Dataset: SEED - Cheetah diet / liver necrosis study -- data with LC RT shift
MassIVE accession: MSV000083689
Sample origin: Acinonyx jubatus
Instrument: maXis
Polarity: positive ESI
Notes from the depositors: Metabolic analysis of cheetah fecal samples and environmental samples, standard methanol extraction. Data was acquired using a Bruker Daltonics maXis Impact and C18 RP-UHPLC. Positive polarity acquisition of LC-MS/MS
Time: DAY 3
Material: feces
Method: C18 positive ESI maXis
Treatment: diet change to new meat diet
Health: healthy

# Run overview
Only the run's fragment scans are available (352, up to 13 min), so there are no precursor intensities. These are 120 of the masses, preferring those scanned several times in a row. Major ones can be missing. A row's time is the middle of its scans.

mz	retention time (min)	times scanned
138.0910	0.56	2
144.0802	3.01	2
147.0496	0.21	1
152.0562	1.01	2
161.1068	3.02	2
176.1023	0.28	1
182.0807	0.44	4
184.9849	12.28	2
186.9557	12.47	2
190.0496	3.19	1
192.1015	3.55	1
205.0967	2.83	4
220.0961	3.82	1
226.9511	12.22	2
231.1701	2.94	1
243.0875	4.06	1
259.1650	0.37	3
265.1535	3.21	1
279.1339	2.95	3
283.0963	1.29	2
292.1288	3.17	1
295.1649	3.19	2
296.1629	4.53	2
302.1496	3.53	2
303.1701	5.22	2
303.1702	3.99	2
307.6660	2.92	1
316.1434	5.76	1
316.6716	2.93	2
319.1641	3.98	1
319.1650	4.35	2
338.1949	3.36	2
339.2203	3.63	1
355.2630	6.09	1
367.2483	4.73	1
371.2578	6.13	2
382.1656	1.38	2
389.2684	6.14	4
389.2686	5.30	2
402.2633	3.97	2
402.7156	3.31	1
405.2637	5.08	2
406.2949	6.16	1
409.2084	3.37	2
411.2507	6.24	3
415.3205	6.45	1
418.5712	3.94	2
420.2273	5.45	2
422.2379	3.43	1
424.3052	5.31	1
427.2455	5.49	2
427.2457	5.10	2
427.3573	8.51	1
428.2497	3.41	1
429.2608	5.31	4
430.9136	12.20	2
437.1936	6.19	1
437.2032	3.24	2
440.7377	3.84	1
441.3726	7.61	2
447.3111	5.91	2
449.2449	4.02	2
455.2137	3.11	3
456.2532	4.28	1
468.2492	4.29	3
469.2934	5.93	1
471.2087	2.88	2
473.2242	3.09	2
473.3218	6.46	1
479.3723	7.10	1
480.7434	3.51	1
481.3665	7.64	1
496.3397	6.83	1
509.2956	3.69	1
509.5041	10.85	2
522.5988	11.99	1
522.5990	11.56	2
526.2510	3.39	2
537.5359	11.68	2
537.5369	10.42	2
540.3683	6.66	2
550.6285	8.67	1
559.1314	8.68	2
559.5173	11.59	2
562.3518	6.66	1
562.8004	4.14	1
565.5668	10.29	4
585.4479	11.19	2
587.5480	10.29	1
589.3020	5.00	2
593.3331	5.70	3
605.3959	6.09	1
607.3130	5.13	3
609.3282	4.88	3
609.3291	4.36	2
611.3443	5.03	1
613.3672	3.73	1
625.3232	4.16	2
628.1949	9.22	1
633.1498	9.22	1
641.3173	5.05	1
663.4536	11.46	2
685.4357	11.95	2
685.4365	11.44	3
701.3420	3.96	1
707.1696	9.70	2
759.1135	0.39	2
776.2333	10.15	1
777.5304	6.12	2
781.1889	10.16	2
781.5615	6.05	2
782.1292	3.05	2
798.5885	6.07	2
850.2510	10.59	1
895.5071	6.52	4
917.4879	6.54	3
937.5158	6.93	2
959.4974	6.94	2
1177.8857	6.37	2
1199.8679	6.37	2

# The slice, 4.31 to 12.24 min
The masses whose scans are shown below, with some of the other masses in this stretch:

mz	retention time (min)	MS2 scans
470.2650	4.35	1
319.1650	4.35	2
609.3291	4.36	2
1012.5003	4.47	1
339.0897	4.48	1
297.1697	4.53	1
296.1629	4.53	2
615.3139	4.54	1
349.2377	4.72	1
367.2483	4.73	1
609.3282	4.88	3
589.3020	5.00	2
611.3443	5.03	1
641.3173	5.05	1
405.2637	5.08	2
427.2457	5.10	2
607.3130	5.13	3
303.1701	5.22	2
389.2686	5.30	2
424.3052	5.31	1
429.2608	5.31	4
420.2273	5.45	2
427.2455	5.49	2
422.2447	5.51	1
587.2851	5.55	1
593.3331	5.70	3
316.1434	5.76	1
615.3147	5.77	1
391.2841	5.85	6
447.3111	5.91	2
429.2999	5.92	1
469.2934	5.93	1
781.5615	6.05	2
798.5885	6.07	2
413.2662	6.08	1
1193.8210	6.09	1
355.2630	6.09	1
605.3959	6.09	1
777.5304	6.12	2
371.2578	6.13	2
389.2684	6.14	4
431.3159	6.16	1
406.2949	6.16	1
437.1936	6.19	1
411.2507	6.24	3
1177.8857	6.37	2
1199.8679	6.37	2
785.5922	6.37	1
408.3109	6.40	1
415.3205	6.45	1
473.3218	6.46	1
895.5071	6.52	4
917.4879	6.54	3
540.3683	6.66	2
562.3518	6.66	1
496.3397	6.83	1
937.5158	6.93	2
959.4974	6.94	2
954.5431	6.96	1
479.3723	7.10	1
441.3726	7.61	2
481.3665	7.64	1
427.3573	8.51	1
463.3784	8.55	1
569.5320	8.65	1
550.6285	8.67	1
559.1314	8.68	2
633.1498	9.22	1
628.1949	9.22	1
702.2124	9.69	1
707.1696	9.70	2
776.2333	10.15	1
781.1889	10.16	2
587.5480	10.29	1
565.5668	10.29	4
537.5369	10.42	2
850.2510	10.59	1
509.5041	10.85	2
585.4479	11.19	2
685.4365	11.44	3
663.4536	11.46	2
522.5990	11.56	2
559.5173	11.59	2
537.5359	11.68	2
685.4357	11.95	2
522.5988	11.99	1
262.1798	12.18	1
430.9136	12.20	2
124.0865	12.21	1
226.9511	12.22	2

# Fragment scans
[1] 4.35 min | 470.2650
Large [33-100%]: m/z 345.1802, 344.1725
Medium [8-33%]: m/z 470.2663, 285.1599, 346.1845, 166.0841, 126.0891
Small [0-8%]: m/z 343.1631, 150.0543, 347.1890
Best ion formula, uncertain: C26H36N3O5+. May be an in-source fragment.
Peak assignments:
- 470.2663: precursor
- 345.1802: C19H25N2O4+
- 344.1725: C19H24N2O4+•
- 343.1631: C19H23N2O4+
- 285.1599: C17H21N2O2+
- 150.0543: C8H8NO2+

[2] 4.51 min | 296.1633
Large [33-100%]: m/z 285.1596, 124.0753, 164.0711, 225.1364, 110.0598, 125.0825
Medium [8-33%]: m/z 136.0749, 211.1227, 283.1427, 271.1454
Low-mass fragments fit 124.0753 C7H10NO+, 110.0598 C6H8NO+. No formula scored well. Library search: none.

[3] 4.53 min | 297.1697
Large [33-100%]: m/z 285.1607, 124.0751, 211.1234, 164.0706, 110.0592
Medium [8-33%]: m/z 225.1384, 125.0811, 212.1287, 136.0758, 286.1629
Low-mass fragments fit 136.0758 C8H10NO+. Often a marker: 136.0758 (tyrosine immonium); isomers are possible. No formula scored well. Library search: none.

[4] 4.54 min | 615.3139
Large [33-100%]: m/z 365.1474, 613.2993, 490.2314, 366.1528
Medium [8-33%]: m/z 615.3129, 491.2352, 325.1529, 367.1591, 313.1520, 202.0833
[M+Na]+ of C33H44N4O6; best candidate, uncertain: Urobilinogen, CCC1=C(C)C(Cc2[nH]c(Cc3[nH]c(CC4NC(=O)C(C)=C4CC)c(C)c3CCC(=O)O)c(CCC(=O)O)c2C)NC1=O. Class: Tetrapyrroles and derivatives.
Chance of each structure for C33H44N4O6 [M+Na]+:
- 0.61 Urobilinogen, CCC1=C(C)C(Cc2[nH]c(Cc3[nH]c(CC4NC(=O)C(C)=C4CC)c(C)c3CCC(=O)O)c(CCC(=O)O)c2C)NC1=O
- 0.05 CCC1=C(C)C(Cc2[nH]c(Cc3[nH]c(CC4NC(=O)C(CC)=C4C)c(C)c3CCC(=O)O)c(CCC(=O)O)c2C)NC1=O
- 0.34 not listed
Peak assignments:
- 615.3129: precursor
- 313.1520: C16H22N2NaO3+
- 202.0833: C10H13NNaO2+

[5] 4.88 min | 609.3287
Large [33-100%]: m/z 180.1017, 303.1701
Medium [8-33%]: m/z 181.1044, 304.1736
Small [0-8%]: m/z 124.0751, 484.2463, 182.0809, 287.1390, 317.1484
C33H45N4O7+; most likely C33H44N4O7 as [M+H]+. No structure assigned. Class: Tetrapyrroles and derivatives.
Peak assignments:
- 484.2463: C31H34NO4+
- 303.1701: C17H23N2O3+
- 182.0809: C9H12NO3+
- 180.1017: C10H14NO2+
- 124.0751: C7H10NO+

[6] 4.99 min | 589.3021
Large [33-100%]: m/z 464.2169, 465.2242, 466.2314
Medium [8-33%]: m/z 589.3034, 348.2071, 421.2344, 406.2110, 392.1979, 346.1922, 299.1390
C33H41N4O6+; most likely C33H40N4O6 as [M+H]+. No structure assigned. Class: Tetrapyrroles and derivatives.
Chance of each structure for C33H40N4O6 [M+H]+:
- 0.13 CC=C1C(=CC2=NC(=Cc3[nH]c(CC4NC(=O)C(CC)=C4C)c(C)c3CCC(=O)O)C(CCC(=O)O)=C2C)NC(=O)C1C (in silico)
- 0.87 not listed
Peak assignments:
- 589.3034: precursor
- 466.2314: C26H32N3O5+
- 464.2169: C26H30N3O5+
- 406.2110: C24H28N3O3+
- 348.2071: C22H26N3O+
- 346.1922: C24H26O2+•
- 299.1390: C17H19N2O3+

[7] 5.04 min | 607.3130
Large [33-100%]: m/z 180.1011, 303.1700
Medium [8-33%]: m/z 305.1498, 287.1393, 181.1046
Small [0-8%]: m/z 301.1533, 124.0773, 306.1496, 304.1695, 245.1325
C33H43N4O7+; most likely C33H42N4O7 as [M+H]+. No structure assigned. Class: Tetrapyrroles and derivatives.
Peak assignments:
- 305.1498: C16H21N2O4+
- 304.1695: C21H22NO+
- 303.1700: C17H23N2O3+
- 301.1533: C17H21N2O3+
- 287.1393: C16H19N2O3+
- 245.1325: C19H17+
- 180.1011: C10H14NO2+

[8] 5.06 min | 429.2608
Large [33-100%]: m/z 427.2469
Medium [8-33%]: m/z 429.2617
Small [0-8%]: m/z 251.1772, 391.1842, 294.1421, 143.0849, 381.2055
Composition C24H38NaO5+; not identified further. A better scan would help confirm this.

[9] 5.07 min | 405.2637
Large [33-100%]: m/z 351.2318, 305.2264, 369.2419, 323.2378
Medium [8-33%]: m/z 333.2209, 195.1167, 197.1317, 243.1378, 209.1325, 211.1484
C24H36O5, seen as [M+H]+. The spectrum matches 3a-7,12-diketo-cholanic-acid, CC(CCC(=O)O)C1CCC2C3C(=O)CC4CC(O)CCC4(C)C3CC(=O)C12C (MSI level 2). Belongs to Lipids and lipid-like molecules > Steroids and steroid derivatives.
Peak assignments:
- 369.2419: C24H33O3+ (loss of 2 H2O)
- 351.2318: C24H31O2+ (loss of 3 H2O)
- 333.2209: C24H29O+
- 305.2264: C23H29+
- 243.1378: C16H19O2+
- 211.1484: C16H19+
- 209.1325: C16H17+
- 197.1317: C15H17+
- 195.1167: C15H15+

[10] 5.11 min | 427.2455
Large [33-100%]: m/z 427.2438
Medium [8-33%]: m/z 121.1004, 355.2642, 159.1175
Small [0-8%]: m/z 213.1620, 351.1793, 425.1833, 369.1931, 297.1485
Appears at about the same time as scan 9, and together they fit one molecule, C24H36O5, as [M+H]+ there and [M+Na]+ here. The ion is then C24H36NaO5+.

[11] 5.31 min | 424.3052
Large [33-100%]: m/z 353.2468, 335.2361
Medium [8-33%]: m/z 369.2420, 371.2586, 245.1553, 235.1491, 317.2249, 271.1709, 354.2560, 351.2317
[M+NH4]+ of C24H38O5; best candidate, uncertain: 7-Ketodeoxycholic acid, CC(CCC(=O)O)C1CCC2C3C(=O)CC4CC(O)CCC4(C)C3CC(O)C12C.

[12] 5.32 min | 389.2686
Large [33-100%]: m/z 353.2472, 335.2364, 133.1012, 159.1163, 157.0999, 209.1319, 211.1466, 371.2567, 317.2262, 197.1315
Comes out with scan 11, and the two masses fit one molecule, C24H38O5, as [M+NH4]+ there and [M+H-H2O]+ here. The ion is then C24H37O4+.
Peak assignments:
- 371.2567: C24H35O3+ (loss of H2O)
- 353.2472: C24H33O2+ (loss of 2 H2O)
- 335.2364: C24H31O+ (loss of 3 H2O)
- 317.2262: C24H29+
- 211.1466: C16H19+
- 209.1319: C16H17+
- 197.1315: C15H17+
- 159.1163: C12H15+
- 157.0999: C12H13+
- 133.1012: C10H13+

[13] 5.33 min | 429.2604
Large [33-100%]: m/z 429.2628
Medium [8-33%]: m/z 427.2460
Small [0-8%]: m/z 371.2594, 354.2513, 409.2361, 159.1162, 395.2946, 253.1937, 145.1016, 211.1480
Elutes with scan 11, and the two masses fit one molecule, C24H38O5, as [M+NH4]+ there and [M+Na]+ here. Without that clue: Candidate ion formulas, none certain: C24H38NaO5+ 0.52. If right, neutral C24H38O5, [M+Na]+. Assuming C24H38NaO5+: peaks explained: 253.1937 C19H25+, 211.1480 C16H19+, 159.1162 C12H15+, 145.1016 C11H13+. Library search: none. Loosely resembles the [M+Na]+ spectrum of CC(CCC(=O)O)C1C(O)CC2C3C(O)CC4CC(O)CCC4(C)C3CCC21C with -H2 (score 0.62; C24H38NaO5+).

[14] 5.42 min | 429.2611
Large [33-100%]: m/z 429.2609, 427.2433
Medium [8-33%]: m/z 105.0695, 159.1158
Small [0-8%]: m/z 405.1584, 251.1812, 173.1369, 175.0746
Appears at about the same time as scan 11, and together they fit one molecule, C24H38O5, as [M+NH4]+ there and [M+Na]+ here. That would make the ion C24H38NaO5+.

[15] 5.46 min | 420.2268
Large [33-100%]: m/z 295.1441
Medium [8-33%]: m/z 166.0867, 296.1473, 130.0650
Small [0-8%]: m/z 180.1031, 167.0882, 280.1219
Best ion formula, uncertain: C25H30N3O3+. This ion alone may not settle the call.
Peak assignments:
- 295.1441: C18H19N2O2+
- 166.0867: C9H12NO2+
- 130.0650: C9H8N+

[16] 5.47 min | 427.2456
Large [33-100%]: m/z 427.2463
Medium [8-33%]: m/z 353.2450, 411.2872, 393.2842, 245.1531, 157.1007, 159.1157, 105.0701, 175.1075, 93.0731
Best ion formula, uncertain: C24H36NaO5+.
Chance of each structure for C24H36O5 [M+Na]+:
- 0.10 C=C1C2CCC3C4(C)CCCC(C)(COC(C)=O)C4CCC3(C1OC(C)=O)C2O
- 0.07 C=C1CC23CC1CCC2C1(C)CCCC(C)(COC(C)=O)C1C(O)C3OC(C)=O
- 0.06 CC(=O)OCC1=CC23CC1CCC2C1(C)CCCC(C)(CO)C1CC3OC(C)=O
- 0.04 CC(=O)OCC1(C)CCCC2(C)C1CCC13CC(CC(OC(C)=O)C21)C1(C)OC31
- 0.73 not listed
Peak assignments:
- 427.2463: precursor
- 353.2450: C22H34NaO2+ (loss of C2H2O3)
- 245.1531: C16H21O2+
- 159.1157: C12H15+
- 157.1007: C12H13+
- 105.0701: C8H9+

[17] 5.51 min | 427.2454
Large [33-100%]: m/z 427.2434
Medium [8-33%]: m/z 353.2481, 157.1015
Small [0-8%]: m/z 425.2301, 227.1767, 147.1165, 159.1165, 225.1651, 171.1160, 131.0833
Best ion formula, uncertain: C24H36NaO5+.
Chance of each structure for C24H36O5 [M+Na]+:
- 0.13 CCOCC1=CC(OC(C)=O)C(C(C)=CC=CC(C)C=CCC(C)C)C(O)C1=O
- 0.05 calicophirin B, CC(=O)OC1C=C(C)C2C3CC(C)=CCCC(C)(OC(C)=O)C(O3)C2C1C(C)C
- 0.04 CC(=O)OC1CCC2(C)C(=CCC3C2CCC2(C)C3CC(CO)C2OC(C)=O)C1
- 0.78 not listed
Peak assignments:
- 427.2434: precursor
- 353.2481: C24H33O2+
- 171.1160: C13H15+
- 159.1165: C12H15+
- 157.1015: C12H13+
- 147.1165: C11H15+

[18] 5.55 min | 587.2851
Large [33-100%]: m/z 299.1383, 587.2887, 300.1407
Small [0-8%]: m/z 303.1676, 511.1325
Composition C33H39N4O6+; not identified further. Class: Tetrapyrroles and derivatives.
Chance of each structure for C33H38N4O6 [M+H]+:
- 0.11 C=Cc1c(CC2=NC(=O)C(CCC(=O)O)=C2C)[nH]c(Cc2[nH]c(CC3=NC(=O)C(CCC(=O)O)=C3C)c(C)c2CC)c1C
- 0.06 C=CC1=C(C)C(=Cc2[nH]c(Cc3[nH]c(C=C4NC(=O)C(C=C)=C4C)c(C)c3CCC(O)O)c(CCC(=O)O)c2C)NC1=O
- 0.05 C=CC1=C(C)C(=Cc2[nH]c(Cc3[nH]c(CC4NC(=O)C(C)=C4C=C)c(C)c3CCOC=O)c(CCC(=O)O)c2C)NC1=O
- 0.04 C=CC1=C(C)C(=Cc2[nH]c(Cc3[nH]c(C=C4NC(=O)C(C)C4=CC)c(C)c3CCC(=O)O)c(CCC(=O)O)c2C)NC1=O
- 0.04 C=CC1=C(C)C(=Cc2[nH]c(Cc3[nH]c(CC4NC(=O)C(C)=C4C=C)c(C)c3CCC(=O)O)c(CCC(=O)O)c2C)NC1=O
- 0.70 not listed
Peak assignments:
- 587.2887: precursor
- 299.1383: C17H19N2O3+

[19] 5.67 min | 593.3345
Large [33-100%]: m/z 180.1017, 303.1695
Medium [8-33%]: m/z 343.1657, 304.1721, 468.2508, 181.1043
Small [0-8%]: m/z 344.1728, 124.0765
[M+H]+ of C33H44N4O6; best candidate, uncertain: Urobilinogen, CCC1=C(C)C(Cc2[nH]c(Cc3[nH]c(CC4NC(=O)C(C)=C4CC)c(C)c3CCC(=O)O)c(CCC(=O)O)c2C)NC1=O. Class: Tetrapyrroles and derivatives.
Chance of each structure for C33H44N4O6 [M+H]+:
- 0.69 Urobilinogen, CCC1=C(C)C(Cc2[nH]c(Cc3[nH]c(CC4NC(=O)C(C)=C4CC)c(C)c3CCC(=O)O)c(CCC(=O)O)c2C)NC1=O
- 0.06 CCC1=C(C)C(Cc2[nH]c(Cc3[nH]c(CC4NC(=O)C(CC)=C4C)c(C)c3CCC(=O)O)c(CCC(=O)O)c2C)NC1=O
- 0.25 not listed
Peak assignments:
- 468.2508: C31H34NO3+
- 343.1657: C19H23N2O4+
- 303.1695: C17H23N2O3+
- 180.1017: C10H14NO2+

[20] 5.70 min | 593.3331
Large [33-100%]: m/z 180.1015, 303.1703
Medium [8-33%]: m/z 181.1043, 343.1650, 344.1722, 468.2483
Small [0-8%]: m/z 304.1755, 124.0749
[M+H]+ of C33H44N4O6; best candidate, uncertain: Urobilinogen, CCC1=C(C)C(Cc2[nH]c(Cc3[nH]c(CC4NC(=O)C(C)=C4CC)c(C)c3CCC(=O)O)c(CCC(=O)O)c2C)NC1=O. Class: Tetrapyrroles and derivatives.
Chance of each structure for C33H44N4O6 [M+H]+:
- 0.69 Urobilinogen, CCC1=C(C)C(Cc2[nH]c(Cc3[nH]c(CC4NC(=O)C(C)=C4CC)c(C)c3CCC(=O)O)c(CCC(=O)O)c2C)NC1=O
- 0.06 CCC1=C(C)C(Cc2[nH]c(Cc3[nH]c(CC4NC(=O)C(CC)=C4C)c(C)c3CCC(=O)O)c(CCC(=O)O)c2C)NC1=O
- 0.25 not listed
Peak assignments:
- 468.2483: C26H34N3O5+
- 343.1650: C19H23N2O4+
- 303.1703: C17H23N2O3+
- 180.1015: C10H14NO2+
- 124.0749: C7H10NO+

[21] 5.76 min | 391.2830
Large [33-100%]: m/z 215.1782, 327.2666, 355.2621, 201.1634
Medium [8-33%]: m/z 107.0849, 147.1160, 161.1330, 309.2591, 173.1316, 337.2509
C24H38O4, seen as [M+H]+. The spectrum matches 12-Ketolithocholic acid, CC(CCC(=O)O)C1CCC2C3CCC4CC(O)CCC4(C)C3CC(=O)C12C (MSI level 2). (Lipids and lipid-like molecules / Steroids and steroid derivatives).
Peak assignments:
- 355.2621: C24H35O2+ (loss of 2 H2O)
- 337.2509: C24H33O+ (loss of 3 H2O)
- 327.2666: C23H35O+ (loss of CH2O2 + H2O)
- 215.1782: C16H23+
- 201.1634: C15H21+
- 173.1316: C13H17+
- 161.1330: C12H17+
- 147.1160: C11H15+
- 107.0849: C8H11+

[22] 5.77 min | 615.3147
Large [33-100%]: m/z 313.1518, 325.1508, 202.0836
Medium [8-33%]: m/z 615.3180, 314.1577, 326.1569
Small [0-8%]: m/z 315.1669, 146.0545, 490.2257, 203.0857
Comes out with scan 19, and together they fit one molecule, C33H44N4O6, as [M+H]+ there and [M+Na]+ here. [M+Na]+ of C33H44N4O6, probably Urobilinogen, CCC1=C(C)C(Cc2[nH]c(Cc3[nH]c(CC4NC(=O)C(C)=C4CC)c(C)c3CCC(=O)O)c(CCC(=O)O)c2C)NC1=O. Class: Tetrapyrroles and derivatives.
Chance of each structure for C33H44N4O6 [M+Na]+:
- 0.72 Urobilinogen, CCC1=C(C)C(Cc2[nH]c(Cc3[nH]c(CC4NC(=O)C(C)=C4CC)c(C)c3CCC(=O)O)c(CCC(=O)O)c2C)NC1=O
- 0.08 CCC1=C(C)C(Cc2[nH]c(Cc3[nH]c(CC4NC(=O)C(CC)=C4C)c(C)c3CCC(=O)O)c(CCC(=O)O)c2C)NC1=O
- 0.20 not listed
Peak assignments:
- 615.3180: precursor
- 313.1518: C16H22N2NaO3+
- 202.0836: C10H13NNaO2+

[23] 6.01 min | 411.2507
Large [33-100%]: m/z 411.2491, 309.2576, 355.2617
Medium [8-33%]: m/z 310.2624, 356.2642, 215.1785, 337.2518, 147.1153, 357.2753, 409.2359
Best ion formula, uncertain: C24H36NaO4+.
Chance of each structure for C24H36O4 [M+Na]+:
- 0.38 3,12-Diketocholanic acid, CC(CCC(=O)O)C1CCC2C3CCC4CC(=O)CCC4(C)C3CC(=O)C12C
- 0.09 3,7-Diketocholanic acid, CC(CCC(=O)O)C1CCC2C3C(=O)CC4CC(=O)CCC4(C)C3CCC12C
- 0.53 not listed
Peak assignments:
- 411.2491: precursor
- 337.2518: C24H33O+
- 309.2576: C23H33+
- 215.1785: C16H23+

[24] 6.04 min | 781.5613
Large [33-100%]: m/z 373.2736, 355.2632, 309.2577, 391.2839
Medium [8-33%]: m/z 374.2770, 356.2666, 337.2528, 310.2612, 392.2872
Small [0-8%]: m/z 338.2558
Composition C48H77O8+; not identified further. Class: Steroids and steroid derivatives.
Peak assignments:
- 391.2839: C24H39O4+
- 373.2736: C24H37O3+
- 355.2632: C24H35O2+
- 337.2528: C24H33O+
- 309.2577: C23H33+

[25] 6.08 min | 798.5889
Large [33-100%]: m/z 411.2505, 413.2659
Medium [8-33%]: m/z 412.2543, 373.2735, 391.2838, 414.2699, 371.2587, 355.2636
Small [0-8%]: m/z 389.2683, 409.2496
[2M+NH4]+ of C24H38O4; a weak lead is 3a,7k-chenodeoxy-cholic-acid, CC(CCC(=O)O)C1CCC2C3C(=O)CC4CC(O)CCC4(C)C3CCC12C or something close to it. This ion alone may not settle the call.
Peak assignments:
- 413.2659: C26H37O4+
- 411.2505: C26H35O4+
- 409.2496: C30H33O+
- 391.2838: C24H39O4+
- 389.2683: C24H37O4+
- 373.2735: C24H37O3+
- 371.2587: C24H35O3+
- 355.2636: C24H35O2+

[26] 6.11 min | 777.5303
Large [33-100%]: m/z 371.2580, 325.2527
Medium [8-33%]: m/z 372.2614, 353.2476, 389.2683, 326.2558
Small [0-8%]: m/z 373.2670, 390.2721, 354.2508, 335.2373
Composition C48H73O8+; not identified further. Class: Steroids and steroid derivatives.
Peak assignments:
- 389.2683: C24H37O4+
- 371.2580: C24H35O3+
- 353.2476: C24H33O2+
- 335.2373: C24H31O+
- 325.2527: C23H33O+

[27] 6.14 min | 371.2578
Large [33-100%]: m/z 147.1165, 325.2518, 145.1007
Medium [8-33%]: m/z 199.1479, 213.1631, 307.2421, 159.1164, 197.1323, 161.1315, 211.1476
Composition C24H35O3+; not identified further. Class: Steroids and steroid derivatives.
Peak assignments:
- 325.2518: C23H33O+ (loss of CH2O2)
- 307.2421: C23H31+ (loss of CH2O2 + H2O)
- 213.1631: C16H21+
- 211.1476: C16H19+
- 199.1479: C15H19+
- 197.1323: C15H17+
- 161.1315: C12H17+
- 159.1164: C12H15+
- 147.1165: C11H15+
- 145.1007: C11H13+

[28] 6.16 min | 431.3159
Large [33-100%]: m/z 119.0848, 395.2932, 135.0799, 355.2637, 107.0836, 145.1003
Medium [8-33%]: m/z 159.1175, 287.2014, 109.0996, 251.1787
Composition C27H43O4+; not identified further.
Peak assignments:
- 395.2932: C27H39O2+ (loss of 2 H2O)
- 355.2637: C24H35O2+ (loss of C3H8O2)
- 145.1003: C11H13+
- 135.0799: C9H11O+
- 119.0848: C9H11+

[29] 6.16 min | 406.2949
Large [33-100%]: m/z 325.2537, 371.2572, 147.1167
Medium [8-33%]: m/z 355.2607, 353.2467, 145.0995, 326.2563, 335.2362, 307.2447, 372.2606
C24H40NO4+; most likely C24H36O4 as [M+NH4]+. No structure assigned.

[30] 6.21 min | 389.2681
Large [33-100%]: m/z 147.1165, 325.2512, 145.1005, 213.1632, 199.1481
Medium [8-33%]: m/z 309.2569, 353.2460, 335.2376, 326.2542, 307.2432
Comes out with scan 29, and together they fit one molecule, C24H36O4, as [M+NH4]+ there and [M+H]+ here. The ion is then C24H37O4+.
Peak assignments:
- 353.2460: C24H33O2+ (loss of 2 H2O)
- 335.2376: C24H31O+ (loss of 3 H2O)
- 325.2512: C23H33O+ (loss of CH2O2 + H2O)
- 309.2569: C23H33+ (loss of CH4O4)
- 213.1632: C16H21+
- 199.1481: C15H19+
- 147.1165: C11H15+
- 145.1005: C11H13+

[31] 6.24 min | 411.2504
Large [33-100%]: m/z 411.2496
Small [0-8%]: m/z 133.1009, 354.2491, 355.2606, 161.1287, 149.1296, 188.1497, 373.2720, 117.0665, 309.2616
Appears at about the same time as scan 29, and the two masses fit one molecule, C24H36O4, as [M+NH4]+ there and [M+Na]+ here. That would make the ion C24H36NaO4+.
Peak assignments:
- 411.2496: precursor
- 133.1009: C10H13+

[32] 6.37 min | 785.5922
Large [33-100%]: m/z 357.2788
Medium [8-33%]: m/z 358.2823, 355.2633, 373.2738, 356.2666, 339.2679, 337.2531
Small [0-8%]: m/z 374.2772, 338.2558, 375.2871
Composition C48H81O8+; not identified further. Class: Steroids and steroid derivatives.
Peak assignments:
- 373.2738: C24H37O3+
- 357.2788: C24H37O2+
- 355.2633: C24H35O2+
- 339.2679: C24H35O+
- 337.2531: C24H33O+

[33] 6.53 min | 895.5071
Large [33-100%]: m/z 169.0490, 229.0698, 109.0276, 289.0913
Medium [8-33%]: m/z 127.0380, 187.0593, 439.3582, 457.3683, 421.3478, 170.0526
Composition C47H75O16+; not identified further. Class: Prenol lipids.
Peak assignments:
- 457.3683: C30H49O3+
- 289.0913: C12H17O8+
- 229.0698: C10H13O6+
- 187.0593: C8H11O5+
- 169.0490: C8H9O4+
- 127.0380: C6H7O3+
- 109.0276: C6H5O2+

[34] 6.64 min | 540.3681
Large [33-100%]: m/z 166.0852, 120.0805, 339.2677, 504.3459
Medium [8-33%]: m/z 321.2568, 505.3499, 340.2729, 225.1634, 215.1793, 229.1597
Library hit: Phe-DCA; C33H49NO5; [M+H]+; CC(CCC(=O)NC(Cc1ccccc1)C(=O)O)C1CCC2C3CCC4CC(O)CCC4(C)C3CC(O)C12C. Alternative with the same formula: Phenylalanine conjugated chenodeoxycholic acid (CC(CCC(=O)NC(Cc1ccccc1)C(=O)O)C1CCC2C3C(O)CC4CC(O)CCC4(C)C3CCC12C).
Peak assignments:
- 504.3459: C33H46NO3+ (loss of 2 H2O)
- 339.2677: C24H35O+
- 321.2568: C24H33+
- 225.1634: C17H21+
- 215.1793: C16H23+
- 166.0852: C9H12NO2+
- 120.0805: C8H10N+

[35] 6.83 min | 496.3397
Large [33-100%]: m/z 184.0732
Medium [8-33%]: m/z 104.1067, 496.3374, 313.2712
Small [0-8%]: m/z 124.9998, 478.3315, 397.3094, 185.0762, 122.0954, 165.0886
lysophosphatidylcholine; LPC 16:0; C24H50NO7P; [M+H]+.
Peak assignments:
- 496.3374: precursor
- 313.2712: C19H37O3+
- 184.0732: C5H15NO4P+
- 124.9998: C2H6O4P+
- 122.0954: C8H12N+
- 104.1067: C5H14NO+

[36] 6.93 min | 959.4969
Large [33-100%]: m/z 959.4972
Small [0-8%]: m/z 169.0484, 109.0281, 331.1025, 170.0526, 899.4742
C49H76NaO17+; most likely C49H76O17 as [M+Na]+. No structure assigned. This ion alone may not settle the call.
Peak assignments:
- 959.4972: precursor
- 899.4742: C47H72NaO15+ (loss of C2H4O2)
- 331.1025: C14H19O9+
- 169.0484: C8H9O4+
- 109.0281: C6H5O2+

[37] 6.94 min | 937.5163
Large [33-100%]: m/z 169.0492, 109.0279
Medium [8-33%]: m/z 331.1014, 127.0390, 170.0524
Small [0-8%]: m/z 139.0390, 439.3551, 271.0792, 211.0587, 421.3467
Comes out with scan 36, and together they fit one molecule, C49H76O17, as [M+Na]+ there and [M+H]+ here. The ion is then C49H77O17+.
Peak assignments:
- 439.3551: C30H47O2+
- 421.3467: C30H45O+
- 331.1014: C14H19O9+
- 271.0792: C12H15O7+
- 211.0587: C10H11O5+
- 169.0492: C8H9O4+
- 139.0390: C7H7O3+
- 127.0390: C6H7O3+
- 109.0279: C6H5O2+

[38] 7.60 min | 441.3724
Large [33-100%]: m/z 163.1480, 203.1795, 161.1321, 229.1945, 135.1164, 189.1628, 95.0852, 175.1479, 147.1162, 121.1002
Soyaspongenol C, C30H48O2, [M+H]+, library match (level 2). SMILES CC1(C)C=CC2(C)CCC3(C)C(=CCC4C5(C)CCC(O)C(C)(CO)C5CCC43C)C2C1. Class: Lipids and lipid-like molecules > Prenol lipids.
Peak assignments:
- 229.1945: C17H25+
- 203.1795: C15H23+
- 189.1628: C14H21+
- 175.1479: C13H19+
- 163.1480: C12H19+
- 161.1321: C12H17+
- 147.1162: C11H15+
- 135.1164: C10H15+
- 121.1002: C9H13+
- 95.0852: C7H11+

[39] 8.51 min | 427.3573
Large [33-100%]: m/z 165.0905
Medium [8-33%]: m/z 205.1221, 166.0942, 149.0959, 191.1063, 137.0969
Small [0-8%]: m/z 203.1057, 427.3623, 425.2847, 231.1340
Composition C29H47O2+; not identified further. Class: Prenol lipids.
Chance of each structure for C29H46O2 [M+H]+:
- 0.48 CC(C)=CCCC(C)=CCCC(C)CCCC1(C)CCc2c(C)c(O)c(C)c(C)c2O1
- 0.52 not listed
Peak assignments:
- 205.1221: C13H17O2+
- 203.1057: C13H15O2+
- 191.1063: C12H15O2+
- 165.0905: C10H13O2+
- 149.0959: C10H13O+

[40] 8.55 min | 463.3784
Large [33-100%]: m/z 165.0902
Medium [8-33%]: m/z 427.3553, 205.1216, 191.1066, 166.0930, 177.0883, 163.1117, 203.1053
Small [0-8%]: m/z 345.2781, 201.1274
C29H51O4+; most likely C29H50O4 as [M+H]+. No structure assigned. Class: Prenol lipids.
Chance of each structure for C29H50O4 [M+H]+:
- 0.22 Cc1c(C)c2c(c(C)c1O)CCC(C)(CCCC(C)CCCC(C)(O)CCCC(C)(C)O)O2
- 0.05 Cc1c(C)c2c(c(C)c1O)CCC(C)(CCCC(C)CC(O)CC(C)CCCC(C)(C)O)O2
- 0.04 CC1=C(C)C(=O)C(CCC(C)(O)CCCC(C)CCCC(C)CCCC(C)CO)=C(C)C1=O
- 0.69 not listed
Peak assignments:
- 427.3553: C29H47O2+ (loss of 2 H2O)
- 345.2781: C23H37O2+
- 205.1216: C13H17O2+
- 203.1053: C13H15O2+
- 201.1274: C14H17O+
- 191.1066: C12H15O2+
- 165.0902: C10H13O2+
- 163.1117: C11H15O+

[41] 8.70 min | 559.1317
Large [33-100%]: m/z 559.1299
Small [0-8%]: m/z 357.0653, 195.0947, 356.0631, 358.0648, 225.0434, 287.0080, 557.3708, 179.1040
Reads as siloxane background ion. A better scan would help confirm this.

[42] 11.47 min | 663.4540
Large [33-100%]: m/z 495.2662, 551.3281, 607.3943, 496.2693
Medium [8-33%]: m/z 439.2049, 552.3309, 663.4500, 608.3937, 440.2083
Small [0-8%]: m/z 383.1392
[M+H]+ of Tris(2,4-di-tert-butylphenyl)phosphate (C42H63O4P); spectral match. CC(C)(C)c1ccc(OP(=O)(Oc2ccc(C(C)(C)C)cc2C(C)(C)C)Oc2ccc(C(C)(C)C)cc2C(C)(C)C)c(C(C)(C)C)c1. Belongs to Organic phosphoric acids and derivatives.
Peak assignments:
- 663.4500: precursor
- 551.3281: C34H48O4P+
- 495.2662: C30H40O4P+
- 383.1392: C22H24O4P+

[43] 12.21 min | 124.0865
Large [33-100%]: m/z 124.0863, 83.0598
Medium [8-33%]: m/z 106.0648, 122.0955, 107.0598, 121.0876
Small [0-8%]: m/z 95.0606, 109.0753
Composition C6H10N3+; not identified further. Class: Diazines.
Peak assignments:
- 124.0863: precursor
- 107.0598: C6H7N2+ (loss of NH3)
- 95.0606: C5H7N2+ (loss of CH3N)
- 83.0598: C4H7N2+ (loss of C2H3N)

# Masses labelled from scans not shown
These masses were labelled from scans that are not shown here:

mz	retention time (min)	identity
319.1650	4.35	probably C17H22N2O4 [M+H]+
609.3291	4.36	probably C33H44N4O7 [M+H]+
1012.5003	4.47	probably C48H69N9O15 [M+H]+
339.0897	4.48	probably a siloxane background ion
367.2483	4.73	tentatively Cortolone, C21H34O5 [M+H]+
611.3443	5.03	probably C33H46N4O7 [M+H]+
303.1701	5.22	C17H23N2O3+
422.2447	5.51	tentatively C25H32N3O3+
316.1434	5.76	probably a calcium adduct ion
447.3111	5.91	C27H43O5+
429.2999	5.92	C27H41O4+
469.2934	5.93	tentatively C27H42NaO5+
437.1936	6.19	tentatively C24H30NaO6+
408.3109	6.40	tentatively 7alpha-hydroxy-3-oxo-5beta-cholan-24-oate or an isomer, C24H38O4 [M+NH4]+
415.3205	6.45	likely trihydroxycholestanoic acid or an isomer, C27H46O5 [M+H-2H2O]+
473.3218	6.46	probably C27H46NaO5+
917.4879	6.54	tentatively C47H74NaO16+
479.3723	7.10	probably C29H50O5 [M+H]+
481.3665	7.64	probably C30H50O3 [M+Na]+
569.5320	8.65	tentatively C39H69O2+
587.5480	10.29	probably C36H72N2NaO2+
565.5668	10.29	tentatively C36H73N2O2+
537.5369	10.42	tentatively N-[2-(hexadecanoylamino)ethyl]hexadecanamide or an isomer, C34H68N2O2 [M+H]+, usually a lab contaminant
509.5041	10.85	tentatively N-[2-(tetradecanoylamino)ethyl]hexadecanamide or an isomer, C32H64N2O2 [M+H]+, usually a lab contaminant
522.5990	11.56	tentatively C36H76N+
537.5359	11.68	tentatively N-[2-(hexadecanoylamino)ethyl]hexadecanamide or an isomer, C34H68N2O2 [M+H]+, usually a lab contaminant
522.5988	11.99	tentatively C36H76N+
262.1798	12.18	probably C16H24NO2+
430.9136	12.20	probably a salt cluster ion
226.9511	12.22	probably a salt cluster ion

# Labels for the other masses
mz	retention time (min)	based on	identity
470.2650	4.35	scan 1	tentatively C26H36N3O5+
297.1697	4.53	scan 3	unlabelled
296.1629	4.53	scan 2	unlabelled
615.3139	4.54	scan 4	tentatively Urobilinogen, C33H44N4O6 [M+Na]+
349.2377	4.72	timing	probably [M+H-H2O]+ of the molecule that gives 367.2483 (tentatively Cortolone)
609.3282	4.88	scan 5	probably C33H44N4O7 [M+H]+
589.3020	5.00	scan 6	probably C33H40N4O6 [M+H]+
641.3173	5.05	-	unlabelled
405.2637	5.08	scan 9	putatively 3a-7,12-diketo-cholanic-acid, C24H36O5 [M+H]+
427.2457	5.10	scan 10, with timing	probably [M+Na]+ of the molecule that gives 405.2637 (putatively 3a-7,12-diketo-cholanic-acid)
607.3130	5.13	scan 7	probably C33H42N4O7 [M+H]+
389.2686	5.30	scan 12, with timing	probably [M+H-H2O]+ of the molecule that gives 424.3052 (tentatively 7-Ketodeoxycholic acid)
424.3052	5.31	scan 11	tentatively 7-Ketodeoxycholic acid, C24H38O5 [M+NH4]+
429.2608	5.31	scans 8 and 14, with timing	probably [M+Na]+ of the molecule that gives 424.3052 (tentatively 7-Ketodeoxycholic acid)
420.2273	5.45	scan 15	tentatively C25H30N3O3+
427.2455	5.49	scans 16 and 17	tentatively C24H36NaO5+
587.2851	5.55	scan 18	C33H39N4O6+
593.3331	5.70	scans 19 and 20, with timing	probably [M+H]+ of the molecule that gives 615.3147 (likely Urobilinogen)
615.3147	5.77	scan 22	likely Urobilinogen, C33H44N4O6 [M+Na]+
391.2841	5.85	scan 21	putatively 12-Ketolithocholic acid, C24H38O4 [M+H]+
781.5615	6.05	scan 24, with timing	probably [2M+H]+ of the molecule that gives 798.5885 (tentatively 3a,7k-chenodeoxy-cholic-acid or an isomer)
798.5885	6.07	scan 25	tentatively 3a,7k-chenodeoxy-cholic-acid or an isomer, C24H38O4 [2M+NH4]+
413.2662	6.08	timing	probably [M+Na]+ of the molecule that gives 798.5885 (tentatively 3a,7k-chenodeoxy-cholic-acid or an isomer)
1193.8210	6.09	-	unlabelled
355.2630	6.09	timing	probably [M+H-2H2O]+ of the molecule that gives 798.5885 (tentatively 3a,7k-chenodeoxy-cholic-acid or an isomer)
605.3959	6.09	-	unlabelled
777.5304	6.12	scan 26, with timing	probably [2M+H]+ of the molecule that gives 406.2949 (C24H36O4)
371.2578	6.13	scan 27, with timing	probably [M+H-H2O]+ of the molecule that gives 406.2949 (C24H36O4)
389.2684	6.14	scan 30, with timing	probably [M+H]+ of the molecule that gives 406.2949 (C24H36O4)
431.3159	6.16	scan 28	C27H43O4+
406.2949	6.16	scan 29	probably C24H36O4 [M+NH4]+
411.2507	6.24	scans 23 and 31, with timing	probably [M+Na]+ of the molecule that gives 406.2949 (C24H36O4)
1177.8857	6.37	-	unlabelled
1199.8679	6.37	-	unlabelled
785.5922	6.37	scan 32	C48H81O8+
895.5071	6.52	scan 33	C47H75O16+
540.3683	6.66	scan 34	putatively Phe-DCA or an isomer, C33H49NO5 [M+H]+
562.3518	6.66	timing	probably [M+Na]+ of the molecule that gives 540.3683 (putatively Phe-DCA or an isomer)
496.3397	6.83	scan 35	LPC 16:0, C24H50NO7P [M+H]+
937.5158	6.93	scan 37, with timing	probably [M+H]+ of the molecule that gives 959.4974 (C49H76O17)
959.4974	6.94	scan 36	probably C49H76O17 [M+Na]+
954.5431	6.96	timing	probably [M+NH4]+ of the molecule that gives 959.4974 (C49H76O17)
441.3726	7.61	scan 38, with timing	putatively Soyaspongenol C, C30H48O2 [M+H]+, though it may just be [M+H-H2O]+ of the molecule that gives 481.3665 (C30H50O3)
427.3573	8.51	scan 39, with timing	probably [M+H-2H2O]+ of the molecule that gives 463.3784 (C29H50O4)
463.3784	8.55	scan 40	probably C29H50O4 [M+H]+
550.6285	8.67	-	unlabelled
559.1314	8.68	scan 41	probably a siloxane background ion
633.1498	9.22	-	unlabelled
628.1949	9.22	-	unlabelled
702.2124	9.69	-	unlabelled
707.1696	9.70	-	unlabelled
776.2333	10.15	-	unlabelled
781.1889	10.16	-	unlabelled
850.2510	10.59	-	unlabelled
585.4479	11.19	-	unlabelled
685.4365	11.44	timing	probably [M+Na]+ of the molecule that gives 663.4536 (putatively Tris(2,4-di-tert-butylphenyl)phosphate), usually a lab contaminant
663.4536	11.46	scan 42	putatively Tris(2,4-di-tert-butylphenyl)phosphate, C42H63O4P [M+H]+, usually a lab contaminant
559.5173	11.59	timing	probably [M+Na]+ of the molecule that gives 537.5359 (tentatively N-[2-(hexadecanoylamino)ethyl]hexadecanamide or an isomer), usually a lab contaminant
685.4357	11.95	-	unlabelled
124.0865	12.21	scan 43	C6H10N3+

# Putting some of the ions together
- At 4.73 min, 2 masses probably come from one molecule, tentatively Cortolone (C21H34O5): 367.2483 [M+H]+ and 349.2377 [M+H-H2O]+.
- At 5.08 min, 2 masses probably come from one molecule, putatively 3a-7,12-diketo-cholanic-acid (C24H36O5): 405.2637 [M+H]+ and 427.2457 [M+Na]+.
- At 5.31 min, 3 masses probably come from one molecule, tentatively 7-Ketodeoxycholic acid (C24H38O5): 424.3052 [M+NH4]+, 429.2608 [M+Na]+ and 389.2686 [M+H-H2O]+.
- At 5.77 min, 2 masses probably come from one molecule, likely Urobilinogen (C33H44N4O6): 615.3147 [M+Na]+ and 593.3331 [M+H]+.
- At 6.07 min, 4 masses probably come from one molecule, tentatively 3a,7k-chenodeoxy-cholic-acid or an isomer (C24H38O4): 798.5885 [2M+NH4]+, 413.2662 [M+Na]+, 355.2630 [M+H-2H2O]+ and 781.5615 [2M+H]+.
- At 6.16 min, 5 masses probably come from one molecule, C24H36O4: 406.2949 [M+NH4]+, 389.2684 [M+H]+, 411.2507 [M+Na]+, 371.2578 [M+H-H2O]+ and 777.5304 [2M+H]+.
- At 6.66 min, 2 masses probably come from one molecule, putatively Phe-DCA or an isomer (C33H49NO5): 540.3683 [M+H]+ and 562.3518 [M+Na]+.
- At 6.94 min, 3 masses probably come from one molecule, C49H76O17: 959.4974 [M+Na]+, 937.5158 [M+H]+ and 954.5431 [M+NH4]+.
- At 8.55 min, 2 masses probably come from one molecule, C29H50O4: 463.3784 [M+H]+ and 427.3573 [M+H-2H2O]+.
- At 11.46 min, 2 masses probably come from one molecule, putatively Tris(2,4-di-tert-butylphenyl)phosphate (C42H63O4P), usually a lab contaminant: 663.4536 [M+H]+ and 685.4365 [M+Na]+.
- At 11.68 min, 2 masses probably come from one molecule, tentatively N-[2-(hexadecanoylamino)ethyl]hexadecanamide or an isomer (C34H68N2O2), usually a lab contaminant: 537.5359 [M+H]+ and 559.5173 [M+Na]+.